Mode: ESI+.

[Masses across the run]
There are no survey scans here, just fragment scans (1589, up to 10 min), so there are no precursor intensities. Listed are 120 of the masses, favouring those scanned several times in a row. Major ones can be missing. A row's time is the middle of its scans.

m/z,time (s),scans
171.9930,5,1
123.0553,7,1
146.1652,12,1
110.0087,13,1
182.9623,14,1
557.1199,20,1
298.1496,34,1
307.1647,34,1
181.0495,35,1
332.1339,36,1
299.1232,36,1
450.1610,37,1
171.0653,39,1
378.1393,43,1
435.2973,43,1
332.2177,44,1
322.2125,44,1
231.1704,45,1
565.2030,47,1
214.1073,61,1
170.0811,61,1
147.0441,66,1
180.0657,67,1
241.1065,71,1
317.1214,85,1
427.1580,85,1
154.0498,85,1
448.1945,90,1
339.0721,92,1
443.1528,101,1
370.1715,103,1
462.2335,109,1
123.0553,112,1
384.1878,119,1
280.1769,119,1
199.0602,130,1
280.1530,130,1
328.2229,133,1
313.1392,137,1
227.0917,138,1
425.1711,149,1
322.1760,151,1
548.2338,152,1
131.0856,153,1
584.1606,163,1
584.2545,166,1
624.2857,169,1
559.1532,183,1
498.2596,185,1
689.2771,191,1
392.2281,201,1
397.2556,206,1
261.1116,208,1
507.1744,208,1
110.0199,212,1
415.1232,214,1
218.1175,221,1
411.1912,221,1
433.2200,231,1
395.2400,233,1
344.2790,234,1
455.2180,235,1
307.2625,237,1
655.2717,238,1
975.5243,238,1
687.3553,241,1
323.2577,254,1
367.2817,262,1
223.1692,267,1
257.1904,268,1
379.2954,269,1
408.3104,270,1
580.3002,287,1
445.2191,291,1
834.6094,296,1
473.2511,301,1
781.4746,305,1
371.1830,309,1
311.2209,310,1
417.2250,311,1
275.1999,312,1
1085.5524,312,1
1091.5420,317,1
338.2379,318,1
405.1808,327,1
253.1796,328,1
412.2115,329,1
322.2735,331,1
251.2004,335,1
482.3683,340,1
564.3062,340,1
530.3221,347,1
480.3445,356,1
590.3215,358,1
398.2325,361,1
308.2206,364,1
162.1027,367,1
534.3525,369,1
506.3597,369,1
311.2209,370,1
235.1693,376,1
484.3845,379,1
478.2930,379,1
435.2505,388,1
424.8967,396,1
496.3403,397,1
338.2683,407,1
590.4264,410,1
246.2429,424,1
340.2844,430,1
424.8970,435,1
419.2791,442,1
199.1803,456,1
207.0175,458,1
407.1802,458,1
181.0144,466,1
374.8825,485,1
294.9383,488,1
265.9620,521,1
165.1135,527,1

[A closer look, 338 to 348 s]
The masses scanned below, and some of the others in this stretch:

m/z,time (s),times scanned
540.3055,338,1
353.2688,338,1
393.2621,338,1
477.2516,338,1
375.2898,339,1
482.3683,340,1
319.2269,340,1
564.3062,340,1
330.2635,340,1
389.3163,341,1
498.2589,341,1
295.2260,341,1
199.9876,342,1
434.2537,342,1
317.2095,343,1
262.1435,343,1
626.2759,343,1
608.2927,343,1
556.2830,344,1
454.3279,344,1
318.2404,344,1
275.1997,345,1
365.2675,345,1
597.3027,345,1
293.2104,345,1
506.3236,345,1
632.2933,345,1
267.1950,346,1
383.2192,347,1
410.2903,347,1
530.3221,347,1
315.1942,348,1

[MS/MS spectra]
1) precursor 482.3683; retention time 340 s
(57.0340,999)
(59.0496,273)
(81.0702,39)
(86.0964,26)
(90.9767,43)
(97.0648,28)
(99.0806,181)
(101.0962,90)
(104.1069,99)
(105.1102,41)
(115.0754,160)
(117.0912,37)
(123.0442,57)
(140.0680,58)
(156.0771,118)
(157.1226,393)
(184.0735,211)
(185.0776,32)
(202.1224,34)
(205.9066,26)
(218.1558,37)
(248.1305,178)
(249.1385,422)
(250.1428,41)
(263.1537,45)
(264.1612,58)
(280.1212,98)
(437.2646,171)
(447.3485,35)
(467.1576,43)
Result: Fragments with one fitting formula: 157.1226 C9H17O2+, 123.0442 C7H7O2+, 115.0754 C6H11O2+, 104.1069 C5H14NO+, 101.0962 C6H13O+, 99.0806 C6H11O+, 59.0496 C3H7O+, 57.0340 C3H5O+.

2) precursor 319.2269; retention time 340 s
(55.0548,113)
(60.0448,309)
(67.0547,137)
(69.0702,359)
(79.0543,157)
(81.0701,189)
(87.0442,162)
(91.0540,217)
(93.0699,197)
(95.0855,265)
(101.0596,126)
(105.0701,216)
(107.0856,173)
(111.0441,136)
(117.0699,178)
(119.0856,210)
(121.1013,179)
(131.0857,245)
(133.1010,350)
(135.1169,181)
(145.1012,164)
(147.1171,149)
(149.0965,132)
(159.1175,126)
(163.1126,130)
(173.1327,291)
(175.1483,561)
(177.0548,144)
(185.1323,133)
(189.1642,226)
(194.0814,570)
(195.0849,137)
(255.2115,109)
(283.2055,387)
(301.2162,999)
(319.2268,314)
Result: The ion is C20H31O3+. Estimated probability 1.00.
Assigned peaks: 319.2268 C20H31O3+ precursor; 301.2162 C20H29O2+ (H2O lost); 283.2055 C20H27O+ (2 H2O lost); 255.2115 C19H27+ (CH2O2 + H2O lost); 189.1642 C14H21+; 185.1323 C14H17+; 177.0548 C10H9O3+; 175.1483 C13H19+; 173.1327 C13H17+; 163.1126 C11H15O+; 159.1175 C12H15+; 149.0965 C10H13O+; 147.1171 C11H15+; 145.1012 C11H13+; 135.1169 C10H15+; 133.1010 C10H13+; 131.0857 C10H11+; 121.1013 C9H13+; 119.0856 C9H11+; 117.0699 C9H9+; 111.0441 C6H7O2+; 107.0856 C8H11+; 105.0701 C8H9+; 101.0596 C5H9O2+; 95.0855 C7H11+; 93.0699 C7H9+; 91.0540 C7H7+; 87.0442 C4H7O2+; 81.0701 C6H9+; 79.0543 C6H7+; 69.0702 C5H9+; 67.0547 C5H7+; 55.0548 C4H7+

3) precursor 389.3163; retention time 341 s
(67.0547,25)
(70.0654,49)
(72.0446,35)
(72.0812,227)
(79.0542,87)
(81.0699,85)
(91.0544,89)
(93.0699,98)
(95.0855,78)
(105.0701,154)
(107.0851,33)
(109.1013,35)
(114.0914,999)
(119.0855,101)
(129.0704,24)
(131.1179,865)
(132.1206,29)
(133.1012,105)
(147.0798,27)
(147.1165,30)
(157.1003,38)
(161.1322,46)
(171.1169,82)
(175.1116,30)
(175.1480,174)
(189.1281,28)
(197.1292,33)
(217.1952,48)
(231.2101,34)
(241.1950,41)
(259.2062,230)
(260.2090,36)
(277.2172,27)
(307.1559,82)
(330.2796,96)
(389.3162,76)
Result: Ion formula probably C24H41N2O2+. Another ion of the same compound would help confirm this. Estimated probability 0.51.
Assigned peaks: 389.3162 C24H41N2O2+ precursor; 330.2796 C22H36NO+ (C2H5NO lost); 259.2062 C18H27O+; 241.1950 C18H25+; 217.1952 C16H25+; 175.1480 C13H19+; 171.1169 C13H15+; 161.1322 C12H17+; 133.1012 C10H13+; 131.1179 C6H15N2O+; 119.0855 C9H11+; 114.0914 C6H12NO+; 105.0701 C8H9+; 95.0855 C7H11+; 93.0699 C7H9+; 91.0544 C7H7+; 81.0699 C6H9+; 79.0542 C6H7+; 72.0812 C4H10N+; 70.0654 C4H8N+

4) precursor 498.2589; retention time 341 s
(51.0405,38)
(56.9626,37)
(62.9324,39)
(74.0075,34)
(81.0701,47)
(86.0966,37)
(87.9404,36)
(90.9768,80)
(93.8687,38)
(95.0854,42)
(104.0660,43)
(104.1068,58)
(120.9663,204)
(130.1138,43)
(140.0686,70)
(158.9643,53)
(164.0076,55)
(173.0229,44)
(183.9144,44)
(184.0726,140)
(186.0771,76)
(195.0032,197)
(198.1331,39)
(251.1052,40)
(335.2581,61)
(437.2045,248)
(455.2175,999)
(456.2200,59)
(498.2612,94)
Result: Tentatively the lipid LPE 18:3 (C23H42NO7P, [M+Na]+). Estimated probability 0.60.
Assigned peaks: 498.2612 C23H42NNaO7P+ precursor; 455.2175 C21H37NaO7P+ (C2H5N lost); 437.2045 C21H35NaO6P+ (C2H7NO lost); 335.2581 C21H35O3+; 195.0032 C3H9NaO6P+; 186.0771 C8H12NO4+; 164.0076 C2H8NNaO4P+; 140.0686 C5H11NNaO2+; 104.1068 C5H14NO+; 95.0854 C7H11+; 81.0701 C6H9+

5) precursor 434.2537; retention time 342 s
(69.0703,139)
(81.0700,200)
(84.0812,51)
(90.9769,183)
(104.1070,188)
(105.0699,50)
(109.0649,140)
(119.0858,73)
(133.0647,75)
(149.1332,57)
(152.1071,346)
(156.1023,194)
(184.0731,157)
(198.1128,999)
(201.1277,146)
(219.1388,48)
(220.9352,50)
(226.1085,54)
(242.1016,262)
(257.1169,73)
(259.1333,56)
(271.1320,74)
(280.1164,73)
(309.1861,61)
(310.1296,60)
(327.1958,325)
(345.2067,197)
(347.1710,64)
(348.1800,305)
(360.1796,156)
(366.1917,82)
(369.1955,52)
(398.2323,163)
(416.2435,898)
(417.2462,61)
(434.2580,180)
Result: C24H36NO6+; most likely C24H35NO6 as [M+H]+. No structure assigned. Estimated probability 0.85.
Assigned peaks: 434.2580 C24H36NO6+ precursor; 416.2435 C24H34NO5+ (H2O lost); 398.2323 C24H32NO4+ (2 H2O lost); 366.1917 C19H28NO6+ (C5H8 lost); 360.1796 C20H26NO5+ (C4H10O lost); 348.1800 C19H26NO5+ (C5H10O lost); 345.2067 C21H29O4+ (C3H7NO2 lost); 327.1958 C21H27O3+; 310.1296 C15H20NO6+; 309.1861 C21H25O2+; 271.1320 C17H19O3+; 259.1333 C16H19O3+; 257.1169 C16H17O3+; 242.1016 C11H16NO5+; 226.1085 C11H16NO4+; 219.1388 C14H19O2+; 201.1277 C14H17O+; 198.1128 C10H16NO3+; 156.1023 C8H14NO2+; 152.1071 C9H14NO+; 149.1332 C11H17+; 133.0647 C9H9O+; 119.0858 C9H11+; 109.0649 C7H9O+; 105.0699 C8H9+; 104.1070 C5H14NO+; 84.0812 C5H10N+; 81.0700 C6H9+; 69.0703 C5H9+

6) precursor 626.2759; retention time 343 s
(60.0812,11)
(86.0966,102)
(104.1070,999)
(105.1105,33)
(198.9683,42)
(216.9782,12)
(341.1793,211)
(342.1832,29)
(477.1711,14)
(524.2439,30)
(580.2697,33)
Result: Fragments with one fitting formula: 104.1070 C5H14NO+, 86.0966 C5H12N+.

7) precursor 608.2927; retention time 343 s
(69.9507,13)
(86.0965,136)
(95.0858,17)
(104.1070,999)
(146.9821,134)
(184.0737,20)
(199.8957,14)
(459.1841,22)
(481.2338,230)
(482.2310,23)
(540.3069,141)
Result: Fragments with one fitting formula: 104.1070 C5H14NO+, 86.0965 C5H12N+.

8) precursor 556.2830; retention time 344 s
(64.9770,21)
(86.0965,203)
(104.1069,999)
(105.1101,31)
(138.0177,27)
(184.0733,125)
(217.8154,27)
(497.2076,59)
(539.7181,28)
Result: Fragments with one fitting formula: 104.1069 C5H14NO+, 86.0965 C5H12N+.

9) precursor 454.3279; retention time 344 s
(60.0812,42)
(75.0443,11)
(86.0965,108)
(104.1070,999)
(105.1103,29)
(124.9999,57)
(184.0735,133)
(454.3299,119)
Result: Likely the lipid LPC O-14:0 (C22H48NO6P, [M+H]+). Estimated probability 0.81.
Assigned peaks: 454.3299 C22H49NO6P+ precursor; 184.0735 C5H15NO4P+; 124.9999 C2H6O4P+; 104.1070 C5H14NO+; 86.0965 C5H12N+; 60.0812 C3H10N+

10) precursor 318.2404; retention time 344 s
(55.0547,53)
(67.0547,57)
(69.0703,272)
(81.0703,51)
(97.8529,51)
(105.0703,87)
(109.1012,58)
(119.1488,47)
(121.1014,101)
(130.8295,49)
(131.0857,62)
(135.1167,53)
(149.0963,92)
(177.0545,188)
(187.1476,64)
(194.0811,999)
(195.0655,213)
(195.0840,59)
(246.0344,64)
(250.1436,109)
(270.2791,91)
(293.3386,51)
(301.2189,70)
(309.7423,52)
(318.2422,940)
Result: Fragments with one fitting formula: 135.1167 C10H15+, 121.1014 C9H13+, 109.1012 C8H13+, 105.0703 C8H9+, 81.0703 C6H9+, 69.0703 C5H9+, 67.0547 C5H7+, 55.0547 C4H7+.

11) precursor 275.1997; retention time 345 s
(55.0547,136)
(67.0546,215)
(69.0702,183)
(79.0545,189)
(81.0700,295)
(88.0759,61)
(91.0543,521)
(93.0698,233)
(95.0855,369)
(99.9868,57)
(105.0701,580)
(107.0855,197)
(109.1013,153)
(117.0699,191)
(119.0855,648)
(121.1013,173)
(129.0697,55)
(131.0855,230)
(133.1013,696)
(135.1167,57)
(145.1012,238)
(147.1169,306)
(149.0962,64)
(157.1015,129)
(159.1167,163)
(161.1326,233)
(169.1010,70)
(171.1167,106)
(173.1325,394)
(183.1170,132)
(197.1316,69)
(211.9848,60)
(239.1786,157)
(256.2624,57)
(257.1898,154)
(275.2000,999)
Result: The ion is C18H27O2+. Estimated probability 1.00. Likely class: Fatty Acyls.
Assigned peaks: 275.2000 C18H27O2+ precursor; 257.1898 C18H25O+ (H2O lost); 239.1786 C18H23+ (2 H2O lost); 197.1316 C15H17+; 173.1325 C13H17+; 171.1167 C13H15+; 161.1326 C12H17+; 159.1167 C12H15+; 157.1015 C12H13+; 149.0962 C10H13O+; 147.1169 C11H15+; 145.1012 C11H13+; 135.1167 C10H15+; 133.1013 C10H13+; 131.0855 C10H11+; 129.0697 C10H9+; 121.1013 C9H13+; 119.0855 C9H11+; 117.0699 C9H9+; 109.1013 C8H13+; 107.0855 C8H11+; 105.0701 C8H9+; 95.0855 C7H11+; 93.0698 C7H9+; 91.0543 C7H7+; 81.0700 C6H9+; 79.0545 C6H7+; 69.0702 C5H9+; 67.0546 C5H7+; 55.0547 C4H7+

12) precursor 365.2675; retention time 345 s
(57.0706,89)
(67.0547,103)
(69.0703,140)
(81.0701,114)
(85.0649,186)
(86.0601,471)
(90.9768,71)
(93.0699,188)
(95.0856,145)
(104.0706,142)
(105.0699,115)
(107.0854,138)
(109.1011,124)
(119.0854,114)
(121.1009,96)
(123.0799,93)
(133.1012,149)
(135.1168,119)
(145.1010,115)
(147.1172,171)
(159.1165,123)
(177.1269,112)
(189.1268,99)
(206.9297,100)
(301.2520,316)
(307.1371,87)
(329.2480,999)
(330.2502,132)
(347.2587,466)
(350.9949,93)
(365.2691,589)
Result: C22H37O4+; most likely C22H36O4 as [M+H]+. No structure assigned. Estimated probability 0.86.
Assigned peaks: 365.2691 C22H37O4+ precursor; 347.2587 C22H35O3+ (H2O lost); 329.2480 C22H33O2+ (2 H2O lost); 301.2520 C21H33O+ (CH2O2 + H2O lost); 189.1268 C13H17O+; 177.1269 C12H17O+; 159.1165 C12H15+; 147.1172 C11H15+; 145.1010 C11H13+; 135.1168 C10H15+; 133.1012 C10H13+; 123.0799 C8H11O+; 121.1009 C9H13+; 119.0854 C9H11+; 109.1011 C8H13+; 107.0854 C8H11+; 105.0699 C8H9+; 95.0856 C7H11+; 93.0699 C7H9+; 85.0649 C5H9O+; 81.0701 C6H9+; 69.0703 C5H9+; 67.0547 C5H7+; 57.0706 C4H9+
Ranked candidates for C22H36O4 [M+H]+: Ciprostene (calcium salt), CCCCCC(O)C=CC1C(O)CC2(C)CC(=CCCCC(=O)O)CC12: 16%; 8-(5,6-diformyl-4-hexylcyclohex-2-en-1-yl)octanoic acid, CCCCCCC1C=CC(CCCCCCCC(=O)O)C(C=O)C1C=O: 4%; not listed: 80%

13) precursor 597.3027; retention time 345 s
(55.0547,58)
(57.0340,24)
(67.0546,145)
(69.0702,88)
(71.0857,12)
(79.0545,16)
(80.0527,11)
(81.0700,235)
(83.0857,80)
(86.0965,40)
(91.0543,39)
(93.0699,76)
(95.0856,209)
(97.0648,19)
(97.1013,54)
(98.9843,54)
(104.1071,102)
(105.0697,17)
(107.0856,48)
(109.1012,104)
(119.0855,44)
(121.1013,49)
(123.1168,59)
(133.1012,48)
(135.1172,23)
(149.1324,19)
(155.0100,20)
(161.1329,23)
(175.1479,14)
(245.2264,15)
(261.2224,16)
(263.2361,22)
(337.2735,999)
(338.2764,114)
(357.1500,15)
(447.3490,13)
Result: Tentatively the lipid LPI 18:2 (C27H49O12P, [M+H]+). Estimated probability 0.64.
Assigned peaks: 337.2735 C21H37O3+; 133.1012 C10H13+; 123.1168 C9H15+; 121.1013 C9H13+; 119.0855 C9H11+; 109.1012 C8H13+; 107.0856 C8H11+; 98.9843 H4O4P+; 97.1013 C7H13+; 95.0856 C7H11+; 93.0699 C7H9+; 83.0857 C6H11+; 81.0700 C6H9+; 69.0702 C5H9+; 67.0546 C5H7+; 55.0547 C4H7+

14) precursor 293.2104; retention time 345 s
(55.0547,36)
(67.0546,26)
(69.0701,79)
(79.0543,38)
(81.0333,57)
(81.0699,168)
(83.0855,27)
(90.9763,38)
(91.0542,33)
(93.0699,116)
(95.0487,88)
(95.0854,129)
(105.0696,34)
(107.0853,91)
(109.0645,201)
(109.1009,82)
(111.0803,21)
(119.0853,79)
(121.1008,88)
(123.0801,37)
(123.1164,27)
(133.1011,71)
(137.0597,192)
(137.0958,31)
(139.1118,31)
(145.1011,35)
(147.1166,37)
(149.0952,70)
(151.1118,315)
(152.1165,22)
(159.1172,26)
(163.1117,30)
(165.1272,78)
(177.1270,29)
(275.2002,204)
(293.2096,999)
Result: The ion is C18H29O3+. Estimated probability 1.00.
Assigned peaks: 293.2096 C18H29O3+ precursor; 275.2002 C18H27O2+ (H2O lost); 177.1270 C12H17O+; 165.1272 C11H17O+; 163.1117 C11H15O+; 159.1172 C12H15+; 151.1118 C10H15O+; 149.0952 C10H13O+; 147.1166 C11H15+; 145.1011 C11H13+; 139.1118 C9H15O+; 137.0958 C9H13O+; 137.0597 C8H9O2+; 133.1011 C10H13+; 123.1164 C9H15+; 123.0801 C8H11O+; 121.1008 C9H13+; 119.0853 C9H11+; 111.0803 C7H11O+; 109.1009 C8H13+; 109.0645 C7H9O+; 107.0853 C8H11+; 105.0696 C8H9+; 95.0854 C7H11+; 95.0487 C6H7O+; 93.0699 C7H9+; 91.0542 C7H7+; 83.0855 C6H11+; 81.0699 C6H9+; 81.0333 C5H5O+; 79.0543 C6H7+; 69.0701 C5H9+; 67.0546 C5H7+; 55.0547 C4H7+

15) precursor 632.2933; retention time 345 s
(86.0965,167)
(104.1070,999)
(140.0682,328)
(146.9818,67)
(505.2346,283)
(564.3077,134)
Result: Fragments with one fitting formula: 104.1070 C5H14NO+, 86.0965 C5H12N+.

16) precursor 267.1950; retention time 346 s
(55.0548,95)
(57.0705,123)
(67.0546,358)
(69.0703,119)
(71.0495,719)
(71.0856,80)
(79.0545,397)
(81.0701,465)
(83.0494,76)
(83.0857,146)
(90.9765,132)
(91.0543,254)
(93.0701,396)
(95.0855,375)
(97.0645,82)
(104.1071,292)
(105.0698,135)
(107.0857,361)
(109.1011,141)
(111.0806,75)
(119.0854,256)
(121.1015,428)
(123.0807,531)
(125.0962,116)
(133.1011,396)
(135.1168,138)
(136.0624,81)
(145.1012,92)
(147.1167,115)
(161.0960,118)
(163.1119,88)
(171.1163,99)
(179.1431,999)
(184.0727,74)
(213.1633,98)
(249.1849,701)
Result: The ion is C16H27O3+. Estimated probability 1.00.
Assigned peaks: 249.1849 C16H25O2+ (H2O lost); 213.1633 C16H21+ (3 H2O lost); 179.1431 C12H19O+ (C4H8O2 lost); 171.1163 C13H15+; 163.1119 C11H15O+; 147.1167 C11H15+; 145.1012 C11H13+; 135.1168 C10H15+; 133.1011 C10H13+; 125.0962 C8H13O+; 123.0807 C8H11O+; 121.1015 C9H13+; 119.0854 C9H11+; 111.0806 C7H11O+; 109.1011 C8H13+; 107.0857 C8H11+; 105.0698 C8H9+; 97.0645 C6H9O+; 95.0855 C7H11+; 93.0701 C7H9+; 91.0543 C7H7+; 83.0857 C6H11+; 83.0494 C5H7O+; 81.0701 C6H9+; 79.0545 C6H7+; 71.0856 C5H11+; 71.0495 C4H7O+; 69.0703 C5H9+; 67.0546 C5H7+; 57.0705 C4H9+; 55.0548 C4H7+

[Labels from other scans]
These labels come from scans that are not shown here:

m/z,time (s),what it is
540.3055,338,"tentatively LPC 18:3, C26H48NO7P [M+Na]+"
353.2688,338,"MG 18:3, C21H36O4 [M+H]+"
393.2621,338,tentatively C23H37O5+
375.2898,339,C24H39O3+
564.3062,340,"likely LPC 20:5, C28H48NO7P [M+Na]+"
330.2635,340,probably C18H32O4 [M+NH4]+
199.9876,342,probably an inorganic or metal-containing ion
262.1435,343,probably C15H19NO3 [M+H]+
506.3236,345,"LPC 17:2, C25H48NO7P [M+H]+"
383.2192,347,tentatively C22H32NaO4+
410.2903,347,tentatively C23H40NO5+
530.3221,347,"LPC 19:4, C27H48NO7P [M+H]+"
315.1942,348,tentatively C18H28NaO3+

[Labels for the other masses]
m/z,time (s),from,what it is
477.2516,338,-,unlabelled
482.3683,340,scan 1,unlabelled
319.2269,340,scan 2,C20H31O3+
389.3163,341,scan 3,tentatively C24H41N2O2+
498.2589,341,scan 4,"tentatively LPE 18:3, C23H42NO7P [M+Na]+"
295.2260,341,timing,probably [M+H-H2O]+ of the molecule that gives 330.2635 (C18H32O4)
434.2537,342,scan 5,probably C24H35NO6 [M+H]+
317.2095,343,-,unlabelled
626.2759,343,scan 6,unlabelled
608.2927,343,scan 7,unlabelled
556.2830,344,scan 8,unlabelled
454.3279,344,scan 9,"likely LPC O-14:0, C22H48NO6P [M+H]+"
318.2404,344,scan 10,unlabelled
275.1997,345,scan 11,C18H27O2+
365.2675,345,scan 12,probably C22H36O4 [M+H]+
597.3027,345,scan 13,"tentatively LPI 18:2, C27H49O12P [M+H]+"
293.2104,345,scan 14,C18H29O3+
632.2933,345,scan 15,unlabelled
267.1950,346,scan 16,C16H27O3+

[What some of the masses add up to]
- At 340 s, 2 masses probably come from one molecule, C18H32O4: 330.2635 [M+NH4]+ and 295.2260 [M+H-H2O]+.